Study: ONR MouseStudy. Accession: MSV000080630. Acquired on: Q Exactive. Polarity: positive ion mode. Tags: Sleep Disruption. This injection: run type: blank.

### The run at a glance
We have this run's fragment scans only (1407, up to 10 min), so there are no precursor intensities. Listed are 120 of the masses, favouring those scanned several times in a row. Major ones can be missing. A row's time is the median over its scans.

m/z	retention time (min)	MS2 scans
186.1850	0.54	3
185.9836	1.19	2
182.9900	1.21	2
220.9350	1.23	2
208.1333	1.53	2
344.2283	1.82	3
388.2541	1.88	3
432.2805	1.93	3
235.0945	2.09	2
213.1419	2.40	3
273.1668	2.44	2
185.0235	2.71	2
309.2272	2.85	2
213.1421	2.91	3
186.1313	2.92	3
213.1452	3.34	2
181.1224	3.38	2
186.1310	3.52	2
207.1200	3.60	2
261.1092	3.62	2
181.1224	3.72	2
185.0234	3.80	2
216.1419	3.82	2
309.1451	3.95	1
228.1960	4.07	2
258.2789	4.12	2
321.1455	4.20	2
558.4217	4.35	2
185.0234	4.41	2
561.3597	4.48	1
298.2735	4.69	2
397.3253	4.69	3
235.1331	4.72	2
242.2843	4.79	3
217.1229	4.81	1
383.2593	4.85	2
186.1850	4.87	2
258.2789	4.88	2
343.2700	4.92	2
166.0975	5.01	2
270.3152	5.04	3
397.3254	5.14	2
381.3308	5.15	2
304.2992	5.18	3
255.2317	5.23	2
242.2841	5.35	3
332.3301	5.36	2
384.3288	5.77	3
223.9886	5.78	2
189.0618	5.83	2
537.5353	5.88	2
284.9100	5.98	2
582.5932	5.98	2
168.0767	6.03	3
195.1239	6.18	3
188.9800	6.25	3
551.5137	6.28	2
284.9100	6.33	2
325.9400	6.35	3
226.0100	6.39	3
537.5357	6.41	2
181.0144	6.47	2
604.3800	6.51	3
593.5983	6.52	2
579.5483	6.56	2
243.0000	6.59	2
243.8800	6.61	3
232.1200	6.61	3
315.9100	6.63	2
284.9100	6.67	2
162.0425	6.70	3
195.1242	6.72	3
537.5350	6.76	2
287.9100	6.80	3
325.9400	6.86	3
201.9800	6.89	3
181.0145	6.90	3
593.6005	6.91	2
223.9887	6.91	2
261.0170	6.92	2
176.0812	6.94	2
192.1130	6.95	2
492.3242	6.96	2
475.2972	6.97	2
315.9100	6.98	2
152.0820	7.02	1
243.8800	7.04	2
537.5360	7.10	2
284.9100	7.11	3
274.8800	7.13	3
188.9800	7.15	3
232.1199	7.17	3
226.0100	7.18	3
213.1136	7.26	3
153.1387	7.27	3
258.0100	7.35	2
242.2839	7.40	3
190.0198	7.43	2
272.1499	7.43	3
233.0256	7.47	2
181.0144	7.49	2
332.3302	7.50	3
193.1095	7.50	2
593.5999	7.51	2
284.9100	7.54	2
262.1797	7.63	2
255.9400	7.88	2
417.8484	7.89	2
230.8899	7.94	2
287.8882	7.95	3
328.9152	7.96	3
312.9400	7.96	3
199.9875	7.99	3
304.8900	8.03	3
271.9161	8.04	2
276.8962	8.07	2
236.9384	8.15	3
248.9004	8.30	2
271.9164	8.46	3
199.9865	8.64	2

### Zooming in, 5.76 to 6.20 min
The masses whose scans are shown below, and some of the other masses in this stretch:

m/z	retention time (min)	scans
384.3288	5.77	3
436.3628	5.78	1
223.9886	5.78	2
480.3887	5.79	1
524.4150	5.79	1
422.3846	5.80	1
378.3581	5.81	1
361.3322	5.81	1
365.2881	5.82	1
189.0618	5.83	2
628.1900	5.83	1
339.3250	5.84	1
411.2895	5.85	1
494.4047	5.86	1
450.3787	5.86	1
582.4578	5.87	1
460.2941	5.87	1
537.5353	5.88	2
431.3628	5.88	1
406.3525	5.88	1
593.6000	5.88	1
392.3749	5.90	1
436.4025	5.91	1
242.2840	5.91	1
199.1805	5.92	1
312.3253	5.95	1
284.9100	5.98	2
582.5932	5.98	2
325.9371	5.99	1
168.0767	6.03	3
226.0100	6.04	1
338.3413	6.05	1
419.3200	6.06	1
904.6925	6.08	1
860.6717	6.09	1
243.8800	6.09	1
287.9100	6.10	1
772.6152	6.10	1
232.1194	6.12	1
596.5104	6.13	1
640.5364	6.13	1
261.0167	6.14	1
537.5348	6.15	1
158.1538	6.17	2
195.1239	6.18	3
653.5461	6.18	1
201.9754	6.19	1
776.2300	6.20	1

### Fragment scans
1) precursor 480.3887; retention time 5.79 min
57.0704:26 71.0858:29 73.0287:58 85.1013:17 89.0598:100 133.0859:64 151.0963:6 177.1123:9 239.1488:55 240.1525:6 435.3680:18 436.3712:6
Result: C25H54NO7+; most likely C25H50O7 as [M+NH4]+. No structure assigned. (p = 0.93). Class: Carboxylic acids and derivatives.
Chance of each structure for C25H50O7 [M+NH4]+: CCCCCCCCCCCCCCOCCOCCOCCOCCOCCOC=O (in silico) (0.11); CCCCCCCCCCCCCOCCOCCOCCOCCOCCOC(C)=O (0.05); not listed (0.84)
Assigned peaks: 435.3680 = C24H51O6+ loss of CH3NO; 239.1488 = C10H23O6+; 151.0963 = C6H15O4+; 85.1013 = C6H13+; 73.0287 = C3H5O2+; 71.0858 = C5H11+; 57.0704 = C4H9+

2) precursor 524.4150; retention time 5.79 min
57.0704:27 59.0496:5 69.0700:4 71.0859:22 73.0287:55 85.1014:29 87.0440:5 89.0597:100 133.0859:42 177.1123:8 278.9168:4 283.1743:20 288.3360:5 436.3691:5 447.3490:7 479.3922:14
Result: C27H58NO8+; most likely C27H54O8 as [M+NH4]+. No structure assigned. (p = 0.95).
Chance of each structure for C27H54O8 [M+NH4]+: CCCCCCCCCCCCCCOCCOCCOCCOCCOCCOCCOC=O (in silico) (0.14); not listed (0.86)
Assigned peaks: 479.3922 = C26H55O7+ loss of CH3NO; 283.1743 = C12H27O7+; 87.0440 = C4H7O2+; 85.1014 = C6H13+; 73.0287 = C3H5O2+; 71.0859 = C5H11+; 69.0700 = C5H9+; 59.0496 = C3H7O+; 57.0704 = C4H9+

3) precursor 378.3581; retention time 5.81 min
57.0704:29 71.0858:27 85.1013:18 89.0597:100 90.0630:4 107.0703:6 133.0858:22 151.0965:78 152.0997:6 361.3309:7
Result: C21H48NO4+; most likely C21H44O4 as [M+NH4]+. No structure assigned. (p = 0.99).
Assigned peaks: 361.3309 = C21H45O4+ loss of NH3; 151.0965 = C6H15O4+; 107.0703 = C4H11O3+; 85.1013 = C6H13+; 71.0858 = C5H11+; 57.0704 = C4H9+

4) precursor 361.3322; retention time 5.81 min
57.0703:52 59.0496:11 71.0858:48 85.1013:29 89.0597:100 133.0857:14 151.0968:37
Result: Appears at about the same time as scan 3, and together they fit one molecule, C21H44O4, as [M+NH4]+ there and [M+H]+ here. Tentatively 2-[2-(2-pentadecoxyethoxy)ethoxy]ethanol, CCCCCCCCCCCCCCCOCCOCCOCCO or a related isomer (C21H44O4, [M+H]+). (p = 0.66). Class: Organooxygen compounds.
Assigned peaks: 151.0968 = C6H15O4+; 85.1013 = C6H13+; 71.0858 = C5H11+; 59.0496 = C3H7O+; 57.0703 = C4H9+

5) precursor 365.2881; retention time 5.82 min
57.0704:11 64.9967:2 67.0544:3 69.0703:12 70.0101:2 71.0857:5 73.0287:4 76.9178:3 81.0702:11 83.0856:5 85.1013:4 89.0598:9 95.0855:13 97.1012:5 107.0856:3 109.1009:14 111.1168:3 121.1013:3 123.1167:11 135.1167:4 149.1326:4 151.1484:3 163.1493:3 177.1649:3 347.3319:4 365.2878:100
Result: Tentative formulas, best first: C19H41O6+, score 0.53. Top candidate: [M+H]+ of C19H40O6. If C19H41O6+: assigned product ions: 177.1649 C13H21+, 151.1484 C11H19+, 149.1326 C11H17+, 135.1167 C10H15+, 123.1167 C9H15+, 121.1013 C9H13+, 111.1168 C8H15+, 109.1009 C8H13+, 107.0856 C8H11+, 97.1012 C7H13+, 95.0855 C7H11+, 89.0598 C4H9O2+, 85.1013 C6H13+, 83.0856 C6H11+, 81.0702 C6H9+, 73.0287 C3H5O2+, 71.0857 C5H11+, 69.0703 C5H9+, 67.0544 C5H7+, 57.0704 C4H9+.

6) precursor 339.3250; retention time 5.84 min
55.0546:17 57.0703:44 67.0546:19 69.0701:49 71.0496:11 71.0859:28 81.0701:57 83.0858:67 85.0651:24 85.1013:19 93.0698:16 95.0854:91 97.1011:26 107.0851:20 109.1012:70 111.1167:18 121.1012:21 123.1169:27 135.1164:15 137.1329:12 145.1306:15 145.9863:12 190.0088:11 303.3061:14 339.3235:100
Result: C22H43O2+; most likely C22H44O3 as [M+H-H2O]+. No structure assigned. (p = 0.80).
Assigned peaks: 339.3235 = C22H43O2+ precursor; 303.3061 = C22H39+ loss of 2 H2O; 137.1329 = C10H17+; 135.1164 = C10H15+; 123.1169 = C9H15+; 121.1012 = C9H13+; 111.1167 = C8H15+; 109.1012 = C8H13+; 107.0851 = C8H11+; 97.1011 = C7H13+; 95.0854 = C7H11+; 93.0698 = C7H9+; 85.1013 = C6H13+; 85.0651 = C5H9O+; 83.0858 = C6H11+; 81.0701 = C6H9+; 71.0859 = C5H11+; 71.0496 = C4H7O+; 69.0701 = C5H9+; 67.0546 = C5H7+; 57.0703 = C4H9+; 55.0546 = C4H7+

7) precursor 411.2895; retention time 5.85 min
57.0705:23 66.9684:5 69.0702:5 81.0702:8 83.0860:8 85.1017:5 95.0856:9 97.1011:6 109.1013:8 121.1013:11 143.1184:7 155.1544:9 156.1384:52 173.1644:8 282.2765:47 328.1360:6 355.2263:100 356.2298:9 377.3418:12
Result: Tentative formulas, best first: C20H39N6OS+, score 0.12. Precursor loses C4H8 to 355.2263. By mass alone: 155.1544 C9H19N2+, 143.1184 C7H15N2O+, 121.1013 C9H13+, 109.1013 C8H13+, 97.1011 C7H13+, 95.0856 C7H11+, 85.1017 C6H13+, 83.0860 C6H11+, 81.0702 C6H9+, 69.0702 C5H9+, 57.0705 C4H9+.

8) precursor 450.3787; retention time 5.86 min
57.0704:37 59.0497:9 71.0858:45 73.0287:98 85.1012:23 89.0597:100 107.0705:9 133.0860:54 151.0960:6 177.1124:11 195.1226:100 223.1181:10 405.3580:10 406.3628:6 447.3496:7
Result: C24H52NO6+; most likely C24H48O6 as [M+NH4]+. No structure assigned. (p = 0.98).
Chance of each structure for C24H48O6 [M+NH4]+: CCCCCCCCCCCCCCCOCCOCCOCCOCCOC=O (in silico) (0.20); not listed (0.80)
Assigned peaks: 405.3580 = C23H49O5+ loss of CH3NO; 223.1181 = C9H19O6+; 195.1226 = C8H19O5+; 151.0960 = C6H15O4+; 107.0705 = C4H11O3+; 85.1012 = C6H13+; 73.0287 = C3H5O2+; 71.0858 = C5H11+; 59.0497 = C3H7O+; 57.0704 = C4H9+

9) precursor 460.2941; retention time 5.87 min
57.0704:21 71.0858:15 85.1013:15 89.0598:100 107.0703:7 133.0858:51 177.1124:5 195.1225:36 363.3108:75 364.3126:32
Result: Likely CCCCCCCCCCCCOCCOCCOCCOCCOS(=O)(=O)O or a close isomer (C20H42O8S, [M+NH4]+). (p = 0.73).
Assigned peaks: 363.3108 = C20H43O5+ loss of H3NO3S; 195.1225 = C8H19O5+; 177.1124 = C8H17O4+; 133.0858 = C6H13O3+; 107.0703 = C4H11O3+; 89.0598 = C4H9O2+; 85.1013 = C6H13+; 71.0858 = C5H11+; 57.0704 = C4H9+

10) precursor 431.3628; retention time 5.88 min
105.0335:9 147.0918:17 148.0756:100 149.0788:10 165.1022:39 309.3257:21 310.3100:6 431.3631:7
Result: C27H47N2O2+; most likely C27H46N2O2 as [M+H]+. No structure assigned. (p = 1.00).
Assigned peaks: 431.3631 = C27H47N2O2+ precursor; 310.3100 = C20H40NO+; 309.3257 = C20H41N2+; 165.1022 = C9H13N2O+; 148.0756 = C9H10NO+; 147.0918 = C9H11N2+; 105.0335 = C7H5O+

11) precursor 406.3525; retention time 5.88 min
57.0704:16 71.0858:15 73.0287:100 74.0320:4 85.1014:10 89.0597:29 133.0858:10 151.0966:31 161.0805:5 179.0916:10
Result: C22H48NO5+; most likely C22H44O5 as [M+NH4]+. No structure assigned. (p = 0.92).
Chance of each structure for C22H44O5 [M+NH4]+: CCCCCCCCCCCCCCCOCCOCCOCCOC=O (in silico) (0.16); not listed (0.84)
Assigned peaks: 179.0916 = C7H15O5+; 161.0805 = C7H13O4+; 151.0966 = C6H15O4+; 85.1014 = C6H13+; 73.0287 = C3H5O2+; 71.0858 = C5H11+; 57.0704 = C4H9+

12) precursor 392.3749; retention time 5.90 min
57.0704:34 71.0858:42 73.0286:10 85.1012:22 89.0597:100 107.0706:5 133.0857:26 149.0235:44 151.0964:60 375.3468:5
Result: Tentatively 2-[2-(2-hexadecoxyethoxy)ethoxy]ethanol, CCCCCCCCCCCCCCCCOCCOCCOCCO or a related isomer (C22H46O4, [M+NH4]+). (p = 0.51).
Assigned peaks: 375.3468 = C22H47O4+ loss of NH3; 151.0964 = C6H15O4+; 107.0706 = C4H11O3+; 85.1012 = C6H13+; 73.0286 = C3H5O2+; 71.0858 = C5H11+; 57.0704 = C4H9+

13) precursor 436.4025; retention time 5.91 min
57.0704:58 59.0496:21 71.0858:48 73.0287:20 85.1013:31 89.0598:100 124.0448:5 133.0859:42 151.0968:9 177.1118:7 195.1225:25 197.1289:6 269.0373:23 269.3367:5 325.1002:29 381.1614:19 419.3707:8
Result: C24H54NO5+; most likely C24H50O5 as [M+NH4]+. No structure assigned. (p = 0.95).
Chance of each structure for C24H50O5 [M+NH4]+: 2-[2-[2-(2-hexadecoxyethoxy)ethoxy]ethoxy]ethanol, CCCCCCCCCCCCCCCCOCCOCCOCCOCCO (0.43); not listed (0.57)
Assigned peaks: 419.3707 = C24H51O5+ loss of NH3; 195.1225 = C8H19O5+; 151.0968 = C6H15O4+; 85.1013 = C6H13+; 73.0287 = C3H5O2+; 71.0858 = C5H11+; 59.0496 = C3H7O+; 57.0704 = C4H9+

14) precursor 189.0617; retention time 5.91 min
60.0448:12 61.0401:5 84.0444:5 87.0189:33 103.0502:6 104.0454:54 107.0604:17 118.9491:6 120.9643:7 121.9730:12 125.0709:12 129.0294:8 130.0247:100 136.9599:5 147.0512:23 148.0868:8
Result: C5H9N4O4+; most likely C5H8N4O4 as [M+H]+. No structure assigned. (p = 0.97).
Assigned peaks: 130.0247 = C3H4N3O3+ loss of C2H5NO; 129.0294 = C4H5N2O3+ loss of CH4N2O; 103.0502 = C3H7N2O2+ loss of C2H2N2O2; 87.0189 = C2H3N2O2+; 84.0444 = C4H6NO+; 60.0448 = C2H6NO+

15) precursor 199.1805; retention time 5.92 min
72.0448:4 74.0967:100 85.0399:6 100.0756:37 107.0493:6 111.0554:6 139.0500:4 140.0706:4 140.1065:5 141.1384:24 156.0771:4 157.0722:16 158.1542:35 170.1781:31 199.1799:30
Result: The ion is C11H23N2O+. (p = 0.98).
Assigned peaks: 199.1799 = C11H23N2O+ precursor; 158.1542 = C9H20NO+ loss of C2H3N; 141.1384 = C8H17N2+ loss of C3H6O; 140.1065 = C8H14NO+ loss of C3H9N; 107.0493 = C7H7O+; 100.0756 = C5H10NO+ loss of C6H13N; 85.0399 = C3H5N2O+; 74.0967 = C4H12N+; 72.0448 = C3H6NO+

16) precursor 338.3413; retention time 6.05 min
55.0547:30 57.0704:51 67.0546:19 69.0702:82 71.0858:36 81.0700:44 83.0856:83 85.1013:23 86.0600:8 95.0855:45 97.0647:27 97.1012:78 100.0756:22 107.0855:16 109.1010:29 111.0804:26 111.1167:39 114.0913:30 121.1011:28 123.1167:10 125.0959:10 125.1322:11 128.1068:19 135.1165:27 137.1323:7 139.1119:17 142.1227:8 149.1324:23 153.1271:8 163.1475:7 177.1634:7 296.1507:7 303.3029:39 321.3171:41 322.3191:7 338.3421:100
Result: FA 22:1 amide, C22H43NO, [M+H]+ (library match).
Assigned peaks: 338.3421 = C22H44NO+ precursor; 321.3171 = C22H41O+ loss of NH3; 303.3029 = C22H39+ loss of H2O + NH3; 177.1634 = C13H21+; 163.1475 = C12H19+; 149.1324 = C11H17+; 142.1227 = C8H16NO+; 139.1119 = C9H15O+; 137.1323 = C10H17+; 135.1165 = C10H15+; 128.1068 = C7H14NO+; 125.1322 = C9H17+; 125.0959 = C8H13O+; 123.1167 = C9H15+; 121.1011 = C9H13+; 114.0913 = C6H12NO+; 111.1167 = C8H15+; 111.0804 = C7H11O+; 109.1010 = C8H13+; 107.0855 = C8H11+; 100.0756 = C5H10NO+; 97.1012 = C7H13+; 97.0647 = C6H9O+; 95.0855 = C7H11+; 86.0600 = C4H8NO+; 85.1013 = C6H13+; 83.0856 = C6H11+; 81.0700 = C6H9+; 71.0858 = C5H11+; 69.0702 = C5H9+; 67.0546 = C5H7+; 57.0704 = C4H9+; 55.0547 = C4H7+

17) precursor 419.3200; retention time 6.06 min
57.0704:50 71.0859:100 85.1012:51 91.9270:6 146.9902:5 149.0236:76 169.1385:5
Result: Tentative formulas, best first: C23H47O4S+, score 0.41. By mass alone: 85.1012 C6H13+, 71.0859 C5H11+, 57.0704 C4H9+.

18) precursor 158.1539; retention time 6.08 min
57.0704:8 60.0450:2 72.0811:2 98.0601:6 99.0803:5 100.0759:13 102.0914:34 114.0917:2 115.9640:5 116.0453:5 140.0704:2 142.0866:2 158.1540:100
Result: C9H20NO+; most likely C9H19NO as [M+H]+. No structure assigned. (p = 0.91).
Assigned peaks: 158.1540 = C9H20NO+ precursor; 114.0917 = C6H12NO+ loss of C3H8; 102.0914 = C5H12NO+ loss of C4H8; 100.0759 = C5H10NO+ loss of C4H10; 99.0803 = C6H11O+ loss of C3H9N; 72.0811 = C4H10N+ loss of C5H10O; 60.0450 = C2H6NO+ loss of C7H14; 57.0704 = C4H9+

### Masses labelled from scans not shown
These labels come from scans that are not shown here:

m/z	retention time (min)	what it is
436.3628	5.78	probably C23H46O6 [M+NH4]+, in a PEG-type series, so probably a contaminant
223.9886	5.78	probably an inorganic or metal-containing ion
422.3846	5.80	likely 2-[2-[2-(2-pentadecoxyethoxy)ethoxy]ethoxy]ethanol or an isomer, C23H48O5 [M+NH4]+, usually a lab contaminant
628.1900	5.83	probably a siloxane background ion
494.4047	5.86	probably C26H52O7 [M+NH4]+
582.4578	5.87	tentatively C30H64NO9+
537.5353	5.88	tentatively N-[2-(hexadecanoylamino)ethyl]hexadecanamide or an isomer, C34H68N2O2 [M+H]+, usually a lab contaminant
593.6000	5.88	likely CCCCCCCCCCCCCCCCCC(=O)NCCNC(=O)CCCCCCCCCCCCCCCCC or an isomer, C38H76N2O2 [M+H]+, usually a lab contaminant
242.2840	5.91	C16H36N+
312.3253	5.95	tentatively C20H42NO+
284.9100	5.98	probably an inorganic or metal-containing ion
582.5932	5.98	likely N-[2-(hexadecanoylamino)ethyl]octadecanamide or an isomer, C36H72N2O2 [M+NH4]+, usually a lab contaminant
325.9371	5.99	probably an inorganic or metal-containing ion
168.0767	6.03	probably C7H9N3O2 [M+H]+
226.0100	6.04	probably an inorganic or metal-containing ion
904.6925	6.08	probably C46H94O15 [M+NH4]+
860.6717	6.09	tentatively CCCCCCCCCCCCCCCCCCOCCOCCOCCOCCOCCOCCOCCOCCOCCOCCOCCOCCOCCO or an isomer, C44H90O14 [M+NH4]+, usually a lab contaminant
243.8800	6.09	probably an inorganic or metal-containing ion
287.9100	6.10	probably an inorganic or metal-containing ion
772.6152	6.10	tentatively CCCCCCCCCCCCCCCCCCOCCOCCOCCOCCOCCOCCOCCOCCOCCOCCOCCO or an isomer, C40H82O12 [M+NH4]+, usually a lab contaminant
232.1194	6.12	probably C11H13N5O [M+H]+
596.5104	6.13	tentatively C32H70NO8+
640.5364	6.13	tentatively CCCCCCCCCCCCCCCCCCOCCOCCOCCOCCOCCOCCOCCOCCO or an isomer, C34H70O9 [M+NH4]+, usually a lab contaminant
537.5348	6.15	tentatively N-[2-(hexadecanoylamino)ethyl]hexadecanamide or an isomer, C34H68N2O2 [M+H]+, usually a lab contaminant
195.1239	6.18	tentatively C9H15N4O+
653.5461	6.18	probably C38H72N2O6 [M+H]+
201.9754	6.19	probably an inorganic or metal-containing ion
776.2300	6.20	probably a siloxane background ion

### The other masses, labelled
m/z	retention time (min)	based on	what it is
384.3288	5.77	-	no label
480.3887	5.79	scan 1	probably C25H50O7 [M+NH4]+, in a PEG-type series, so probably a contaminant
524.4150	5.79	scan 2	probably C27H54O8 [M+NH4]+, in a PEG-type series, so probably a contaminant
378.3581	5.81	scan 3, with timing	probably [M+NH4]+ of the molecule that gives 361.3322 (tentatively 2-[2-(2-pentadecoxyethoxy)ethoxy]ethanol or an isomer), usually a lab contaminant
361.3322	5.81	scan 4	tentatively 2-[2-(2-pentadecoxyethoxy)ethoxy]ethanol or an isomer, C21H44O4 [M+H]+, usually a lab contaminant
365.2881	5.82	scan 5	no label
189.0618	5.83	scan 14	probably C5H8N4O4 [M+H]+
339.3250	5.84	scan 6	probably C22H44O3 [M+H-H2O]+
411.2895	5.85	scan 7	no label
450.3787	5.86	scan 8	probably C24H48O6 [M+NH4]+
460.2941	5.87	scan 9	likely CCCCCCCCCCCCOCCOCCOCCOCCOS(=O)(=O)O or an isomer, C20H42O8S [M+NH4]+, usually a lab contaminant
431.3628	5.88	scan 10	probably C27H46N2O2 [M+H]+
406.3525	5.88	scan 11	probably C22H44O5 [M+NH4]+
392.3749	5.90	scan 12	tentatively 2-[2-(2-hexadecoxyethoxy)ethoxy]ethanol or an isomer, C22H46O4 [M+NH4]+, usually a lab contaminant
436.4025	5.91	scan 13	probably C24H50O5 [M+NH4]+
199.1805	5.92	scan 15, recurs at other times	C11H23N2O+ (perhaps background, or a peak's tail)
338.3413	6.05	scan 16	putatively FA 22:1 amide, C22H43NO [M+H]+, usually a lab contaminant
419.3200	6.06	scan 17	no label
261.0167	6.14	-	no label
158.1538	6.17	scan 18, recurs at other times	probably C9H19NO [M+H]+ (perhaps background, or a peak's tail)

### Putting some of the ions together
- At 5.81 min, 2 masses probably come from one molecule, tentatively 2-[2-(2-pentadecoxyethoxy)ethoxy]ethanol or an isomer (C21H44O4), usually a lab contaminant: 361.3322 [M+H]+ and 378.3581 [M+NH4]+.